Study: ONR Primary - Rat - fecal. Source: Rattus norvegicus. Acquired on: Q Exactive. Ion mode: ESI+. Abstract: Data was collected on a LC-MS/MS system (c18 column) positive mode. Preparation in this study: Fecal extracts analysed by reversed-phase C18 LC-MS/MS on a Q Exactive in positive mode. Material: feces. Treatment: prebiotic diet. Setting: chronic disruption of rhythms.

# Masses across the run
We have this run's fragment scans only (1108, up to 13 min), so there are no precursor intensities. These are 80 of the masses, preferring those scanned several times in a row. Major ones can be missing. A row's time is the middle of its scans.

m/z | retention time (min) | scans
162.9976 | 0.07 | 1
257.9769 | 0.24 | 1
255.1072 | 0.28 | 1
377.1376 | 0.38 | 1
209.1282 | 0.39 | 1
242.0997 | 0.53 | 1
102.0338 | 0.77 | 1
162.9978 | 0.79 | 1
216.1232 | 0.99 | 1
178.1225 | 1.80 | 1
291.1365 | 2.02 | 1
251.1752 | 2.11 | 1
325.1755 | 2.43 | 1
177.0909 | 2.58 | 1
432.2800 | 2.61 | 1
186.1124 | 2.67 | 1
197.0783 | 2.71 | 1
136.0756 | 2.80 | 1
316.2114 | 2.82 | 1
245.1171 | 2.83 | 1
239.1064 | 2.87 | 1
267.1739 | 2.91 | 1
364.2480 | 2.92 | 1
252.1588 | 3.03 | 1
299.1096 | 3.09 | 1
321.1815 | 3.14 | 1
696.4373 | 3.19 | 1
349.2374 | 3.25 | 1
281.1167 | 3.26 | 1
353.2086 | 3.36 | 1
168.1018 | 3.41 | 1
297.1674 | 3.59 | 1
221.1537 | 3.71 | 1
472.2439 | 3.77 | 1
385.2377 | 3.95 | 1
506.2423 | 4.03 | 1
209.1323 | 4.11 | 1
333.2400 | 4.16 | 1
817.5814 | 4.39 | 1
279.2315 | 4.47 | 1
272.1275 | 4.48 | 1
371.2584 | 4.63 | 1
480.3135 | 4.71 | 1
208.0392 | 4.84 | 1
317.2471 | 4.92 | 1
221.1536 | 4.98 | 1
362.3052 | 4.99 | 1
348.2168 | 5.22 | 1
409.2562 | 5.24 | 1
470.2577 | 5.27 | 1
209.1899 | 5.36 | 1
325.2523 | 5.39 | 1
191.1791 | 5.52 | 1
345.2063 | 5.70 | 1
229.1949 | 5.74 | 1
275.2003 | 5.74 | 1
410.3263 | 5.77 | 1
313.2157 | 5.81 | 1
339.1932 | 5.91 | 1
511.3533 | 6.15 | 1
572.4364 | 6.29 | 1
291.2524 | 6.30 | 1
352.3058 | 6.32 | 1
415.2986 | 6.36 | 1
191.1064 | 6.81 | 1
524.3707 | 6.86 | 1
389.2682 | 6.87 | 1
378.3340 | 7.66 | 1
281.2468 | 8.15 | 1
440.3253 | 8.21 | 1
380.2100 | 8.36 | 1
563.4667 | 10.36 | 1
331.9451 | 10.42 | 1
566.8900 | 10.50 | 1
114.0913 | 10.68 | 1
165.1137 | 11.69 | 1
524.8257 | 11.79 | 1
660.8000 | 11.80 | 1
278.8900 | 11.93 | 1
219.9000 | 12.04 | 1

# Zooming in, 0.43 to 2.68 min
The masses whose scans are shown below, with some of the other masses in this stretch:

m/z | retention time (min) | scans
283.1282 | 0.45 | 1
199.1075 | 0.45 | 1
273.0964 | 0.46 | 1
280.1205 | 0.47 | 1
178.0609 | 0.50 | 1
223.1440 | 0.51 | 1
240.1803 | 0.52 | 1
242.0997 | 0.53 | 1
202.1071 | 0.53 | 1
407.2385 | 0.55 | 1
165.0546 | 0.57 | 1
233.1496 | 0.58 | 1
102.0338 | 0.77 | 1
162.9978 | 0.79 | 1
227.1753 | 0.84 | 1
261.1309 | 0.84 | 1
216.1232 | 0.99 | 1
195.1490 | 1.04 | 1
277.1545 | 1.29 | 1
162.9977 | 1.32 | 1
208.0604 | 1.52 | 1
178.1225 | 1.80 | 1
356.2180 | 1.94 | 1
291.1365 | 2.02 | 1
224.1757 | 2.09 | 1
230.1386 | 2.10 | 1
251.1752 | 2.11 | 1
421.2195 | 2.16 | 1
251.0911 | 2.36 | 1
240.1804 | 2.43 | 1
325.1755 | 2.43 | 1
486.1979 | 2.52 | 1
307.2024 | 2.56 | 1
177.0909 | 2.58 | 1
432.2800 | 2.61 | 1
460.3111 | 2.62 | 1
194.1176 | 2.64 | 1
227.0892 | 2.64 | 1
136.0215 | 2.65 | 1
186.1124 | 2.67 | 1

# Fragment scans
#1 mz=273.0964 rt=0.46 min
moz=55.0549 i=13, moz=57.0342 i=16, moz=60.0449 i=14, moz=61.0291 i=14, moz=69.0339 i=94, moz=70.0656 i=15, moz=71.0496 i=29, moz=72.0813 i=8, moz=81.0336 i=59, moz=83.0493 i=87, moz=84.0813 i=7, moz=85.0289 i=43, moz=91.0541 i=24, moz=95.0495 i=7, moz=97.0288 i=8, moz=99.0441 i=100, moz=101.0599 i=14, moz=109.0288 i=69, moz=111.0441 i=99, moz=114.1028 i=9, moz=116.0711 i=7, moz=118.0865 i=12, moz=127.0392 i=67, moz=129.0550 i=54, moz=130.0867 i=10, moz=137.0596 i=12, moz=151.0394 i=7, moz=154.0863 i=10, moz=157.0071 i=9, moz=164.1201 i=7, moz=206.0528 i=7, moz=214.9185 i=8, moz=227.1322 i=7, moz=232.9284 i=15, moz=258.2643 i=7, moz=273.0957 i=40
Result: Ion C12H17O7+; neutral C12H16O7, RDBE 5; structure open.
Assigned peaks: 273.0957 C12H17O7+ (precursor); 151.0394 C8H7O3+ (C4H10O4 lost); 137.0596 C8H9O2+ (C4H8O5 lost); 129.0550 C6H9O3+ (C6H8O4 lost); 127.0392 C6H7O3+ (C6H10O4 lost); 111.0441 C6H7O2+ (C6H10O5 lost); 109.0288 C6H5O2+ (C6H12O5 lost); 101.0599 C5H9O2+ (C7H8O5 lost); 99.0441 C5H7O2+ (C7H10O5 lost); 97.0288 C5H5O2+ (C7H12O5 lost); 95.0495 C6H7O+ (C6H10O6 lost); 91.0541 C7H7+ (C5H10O7 lost); 85.0289 C4H5O2+ (C8H12O5 lost); 83.0493 C5H7O+ (C7H10O6 lost); 81.0336 C5H5O+ (C7H12O6 lost); 71.0496 C4H7O+; 69.0339 C4H5O+; 61.0291 C2H5O2+; 57.0342 C3H5O+; 55.0549 C4H7+

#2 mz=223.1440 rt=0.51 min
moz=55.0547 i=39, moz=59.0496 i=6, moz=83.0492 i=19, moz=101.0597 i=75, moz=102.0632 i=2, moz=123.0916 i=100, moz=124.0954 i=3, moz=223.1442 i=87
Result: Tentative composition C12H19N2O2+. Confidence 0.84.
Assigned peaks: 223.1442 C12H19N2O2+ (precursor); 123.0916 C7H11N2+ (C5H8O2 lost); 101.0597 C5H9O2+ (C7H10N2 lost); 83.0492 C5H7O+ (C7H12N2O lost); 59.0496 C3H7O+ (C9H12N2O lost); 55.0547 C4H7+ (C8H12N2O2 lost)

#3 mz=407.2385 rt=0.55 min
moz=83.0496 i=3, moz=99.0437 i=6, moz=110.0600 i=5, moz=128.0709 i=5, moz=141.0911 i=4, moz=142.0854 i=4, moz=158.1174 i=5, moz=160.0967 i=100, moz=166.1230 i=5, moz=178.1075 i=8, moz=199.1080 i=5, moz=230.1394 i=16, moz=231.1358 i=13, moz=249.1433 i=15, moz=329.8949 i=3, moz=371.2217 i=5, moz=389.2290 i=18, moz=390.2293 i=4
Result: Tentative composition C18H35N2O8+. This ion alone may not settle the call. Confidence 0.61.
Assigned peaks: 389.2290 C18H33N2O7+ (H2O lost); 230.1394 C11H20NO4+ (C7H15NO4 lost); 199.1080 C9H15N2O3+; 178.1075 C7H16NO4+; 166.1230 C10H16NO+; 160.0967 C7H14NO3+; 158.1174 C8H16NO2+; 142.0854 C7H12NO2+; 128.0709 C6H10NO2+; 110.0600 C6H8NO+; 99.0437 C5H7O2+

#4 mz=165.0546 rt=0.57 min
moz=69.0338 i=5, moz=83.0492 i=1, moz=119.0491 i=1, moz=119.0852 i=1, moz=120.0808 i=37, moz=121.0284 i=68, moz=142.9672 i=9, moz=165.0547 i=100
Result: Low-mass fragments fit 69.0338 C4H5O+.

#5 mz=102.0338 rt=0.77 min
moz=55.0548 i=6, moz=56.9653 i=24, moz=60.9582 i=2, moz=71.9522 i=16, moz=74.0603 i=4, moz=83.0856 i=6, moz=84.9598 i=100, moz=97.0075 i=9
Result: Not annotated.

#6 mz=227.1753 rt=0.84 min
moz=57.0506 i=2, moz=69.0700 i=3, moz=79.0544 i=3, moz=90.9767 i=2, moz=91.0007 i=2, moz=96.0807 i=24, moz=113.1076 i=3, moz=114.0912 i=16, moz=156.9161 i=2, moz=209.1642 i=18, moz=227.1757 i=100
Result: Composition C12H23N2O2+; not identified further. Confidence 0.99.
Assigned peaks: 227.1757 C12H23N2O2+ (precursor); 209.1642 C12H21N2O+ (H2O lost); 114.0912 C6H12NO+ (C6H11NO lost); 113.1076 C6H13N2+ (C6H10O2 lost); 96.0807 C6H10N+ (C6H13NO2 lost); 79.0544 C6H7+ (C6H16N2O2 lost); 69.0700 C5H9+ (C7H14N2O2 lost)

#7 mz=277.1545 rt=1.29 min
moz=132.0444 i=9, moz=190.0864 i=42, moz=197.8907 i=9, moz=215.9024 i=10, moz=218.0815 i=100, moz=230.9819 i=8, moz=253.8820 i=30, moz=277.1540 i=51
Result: Tentative composition C15H21N2O3+. Confidence 0.81.
Ranked candidates for C15H21N2O3 [M]+: C[N+](C)(C)CCOC(=O)CC1C(=O)Nc2ccccc21 (in silico) (0.13); other (0.87)
Assigned peaks: 277.1540 C15H21N2O3+ (precursor); 218.0815 C12H12NO3+ (C3H9N lost); 190.0864 C11H12NO2+ (C4H9NO lost); 132.0444 C8H6NO+ (C7H15NO2 lost)

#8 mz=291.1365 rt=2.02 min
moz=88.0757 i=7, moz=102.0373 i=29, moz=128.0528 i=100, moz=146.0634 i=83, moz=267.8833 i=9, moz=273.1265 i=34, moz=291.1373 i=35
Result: Precursor loses H2O to 273.1265. Formula candidates: C12H23N2O4S+ 0.79. The first would be C12H22N2O4S as [M+H]+. If C12H23N2O4S+: assigned product ions: 273.1265 C12H21N2O3S+, 146.0634 C6H12NOS+, 128.0528 C6H10NS+, 102.0373 C4H8NS+, 88.0757 C4H10NO+.

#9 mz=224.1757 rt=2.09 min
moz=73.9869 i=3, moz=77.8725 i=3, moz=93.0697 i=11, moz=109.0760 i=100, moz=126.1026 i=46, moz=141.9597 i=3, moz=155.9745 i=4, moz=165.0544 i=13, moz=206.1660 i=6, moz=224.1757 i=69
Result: C12H22N3O+; most likely C12H21N3O as [M+H]+. No structure assigned. Confidence 0.99.
Assigned peaks: 224.1757 C12H22N3O+ (precursor); 206.1660 C12H20N3+ (H2O lost); 126.1026 C6H12N3+ (C6H10O lost); 109.0760 C6H9N2+ (C6H13NO lost); 93.0697 C7H9+ (C5H13N3O lost)

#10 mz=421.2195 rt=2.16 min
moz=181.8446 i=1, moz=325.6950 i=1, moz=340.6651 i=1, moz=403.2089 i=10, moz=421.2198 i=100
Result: Composition C21H34NaO7+; not identified further. Confidence 0.90.
Assigned peaks: 421.2198 C21H34NaO7+ (precursor); 403.2089 C21H32NaO6+ (H2O lost)

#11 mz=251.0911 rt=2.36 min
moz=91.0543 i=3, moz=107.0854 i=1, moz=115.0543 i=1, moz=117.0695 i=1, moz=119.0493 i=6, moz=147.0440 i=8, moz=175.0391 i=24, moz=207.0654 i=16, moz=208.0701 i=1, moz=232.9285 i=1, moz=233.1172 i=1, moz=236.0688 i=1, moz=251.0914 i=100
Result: Composition C13H15O5+; not identified further. Confidence 1.00. Likely class: Cinnamic acids and derivatives.
Assigned peaks: 251.0914 C13H15O5+ (precursor); 207.0654 C11H11O4+ (C2H4O lost); 175.0391 C10H7O3+ (C3H8O2 lost); 147.0440 C9H7O2+ (C4H8O3 lost); 119.0493 C8H7O+ (C5H8O4 lost); 91.0543 C7H7+ (C6H8O5 lost)

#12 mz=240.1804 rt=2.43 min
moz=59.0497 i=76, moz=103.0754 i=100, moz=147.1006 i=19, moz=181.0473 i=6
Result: C10H22O5, seen as [M+NH4]+; assigned to Tetraglyme, COCCOCCOCCOCCOC. Confidence 0.94. Likely class: Organooxygen compounds.
Ranked candidates for C10H22O5 [M+NH4]+: Tetraglyme, COCCOCCOCCOCCOC (0.94); other (0.06)
Assigned peaks: 103.0754 C5H11O2+ (piece *CCOCCOC); 59.0497 C3H7O+

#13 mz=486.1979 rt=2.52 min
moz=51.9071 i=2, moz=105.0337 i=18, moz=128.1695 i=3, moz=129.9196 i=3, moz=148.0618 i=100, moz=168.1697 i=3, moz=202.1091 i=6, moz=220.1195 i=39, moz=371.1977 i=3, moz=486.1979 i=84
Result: Tentative composition C23H28N5O7+. Confidence 0.90.
Assigned peaks: 486.1979 C23H28N5O7+ (precursor); 220.1195 C10H14N5O+; 202.1091 C10H12N5+; 148.0618 C6H6N5+; 105.0337 C7H5O+

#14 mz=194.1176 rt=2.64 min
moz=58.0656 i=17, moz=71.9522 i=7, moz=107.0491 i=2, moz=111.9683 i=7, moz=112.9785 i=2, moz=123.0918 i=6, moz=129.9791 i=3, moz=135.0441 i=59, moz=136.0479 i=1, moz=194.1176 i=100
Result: Tentatively (4-carboxyphenyl)methyl-trimethylazanium, C[N+](C)(C)Cc1ccc(C(=O)O)cc1 or a related isomer (C11H16NO2, [M]+). Confidence 0.52.
Ranked candidates for C11H16NO2 [M]+: (4-carboxyphenyl)methyl-trimethylazanium, C[N+](C)(C)Cc1ccc(C(=O)O)cc1 (0.47); (3-carboxyphenyl)methyl-trimethylazanium, C[N+](C)(C)Cc1cccc(C(=O)O)c1 (0.06); other (0.47)
Assigned peaks: 194.1176 C11H16NO2+ (precursor); 135.0441 C8H7O2+ (C3H9N lost); 107.0491 C7H7O+ (C4H9NO lost); 58.0656 C3H8N+ (C8H8O2 lost)

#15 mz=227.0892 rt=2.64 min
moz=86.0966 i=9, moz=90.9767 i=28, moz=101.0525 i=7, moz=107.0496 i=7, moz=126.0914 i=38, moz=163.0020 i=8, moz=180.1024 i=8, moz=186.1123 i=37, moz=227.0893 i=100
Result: Unknown.

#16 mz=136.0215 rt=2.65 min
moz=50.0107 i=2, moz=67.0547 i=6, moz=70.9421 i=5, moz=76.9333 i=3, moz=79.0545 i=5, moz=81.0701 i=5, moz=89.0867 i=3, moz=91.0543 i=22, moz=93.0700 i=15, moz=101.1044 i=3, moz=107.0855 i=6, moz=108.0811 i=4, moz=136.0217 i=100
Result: Tentative composition C7H6NS+. A better scan would help confirm this.

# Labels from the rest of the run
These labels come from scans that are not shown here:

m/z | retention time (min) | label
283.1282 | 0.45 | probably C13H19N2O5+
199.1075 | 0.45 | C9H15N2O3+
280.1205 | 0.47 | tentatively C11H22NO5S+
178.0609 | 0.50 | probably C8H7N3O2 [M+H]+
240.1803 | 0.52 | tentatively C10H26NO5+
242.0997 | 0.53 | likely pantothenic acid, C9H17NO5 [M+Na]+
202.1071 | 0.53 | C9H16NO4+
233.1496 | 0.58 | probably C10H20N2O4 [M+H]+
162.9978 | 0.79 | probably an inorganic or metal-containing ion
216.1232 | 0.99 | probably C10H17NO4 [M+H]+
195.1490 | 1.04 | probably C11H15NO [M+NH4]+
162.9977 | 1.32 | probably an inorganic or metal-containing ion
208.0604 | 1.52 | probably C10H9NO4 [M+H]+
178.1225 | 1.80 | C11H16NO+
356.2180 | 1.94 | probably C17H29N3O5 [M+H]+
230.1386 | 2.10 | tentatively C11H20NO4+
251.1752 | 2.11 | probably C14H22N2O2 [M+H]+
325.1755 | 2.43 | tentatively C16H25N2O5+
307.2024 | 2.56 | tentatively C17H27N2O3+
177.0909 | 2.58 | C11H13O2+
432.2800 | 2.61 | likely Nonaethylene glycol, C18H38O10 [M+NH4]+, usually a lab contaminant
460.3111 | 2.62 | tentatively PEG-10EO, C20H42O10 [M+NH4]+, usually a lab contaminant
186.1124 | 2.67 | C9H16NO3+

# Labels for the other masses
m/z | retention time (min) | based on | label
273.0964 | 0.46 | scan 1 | C12H17O7+
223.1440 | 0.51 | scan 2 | tentatively C12H19N2O2+
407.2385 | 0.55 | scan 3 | tentatively C18H35N2O8+
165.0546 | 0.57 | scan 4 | no label
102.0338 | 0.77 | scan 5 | no label
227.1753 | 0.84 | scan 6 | C12H23N2O2+
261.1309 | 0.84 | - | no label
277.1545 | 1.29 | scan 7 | tentatively C15H21N2O3+
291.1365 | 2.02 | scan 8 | no label
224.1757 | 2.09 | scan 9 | probably C12H21N3O [M+H]+
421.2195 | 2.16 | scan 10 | C21H34NaO7+
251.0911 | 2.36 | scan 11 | C13H15O5+
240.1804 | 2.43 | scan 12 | Tetraglyme, C10H22O5 [M+NH4]+, usually a lab contaminant
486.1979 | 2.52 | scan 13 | tentatively C23H28N5O7+
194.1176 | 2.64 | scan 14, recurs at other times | tentatively (4-carboxyphenyl)methyl-trimethylazanium or an isomer, C11H16NO2 [M]+, usually a lab contaminant (perhaps background, or a peak's tail)
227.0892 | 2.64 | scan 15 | no label
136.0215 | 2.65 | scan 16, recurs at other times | tentatively C7H6NS+ (perhaps background, or a peak's tail)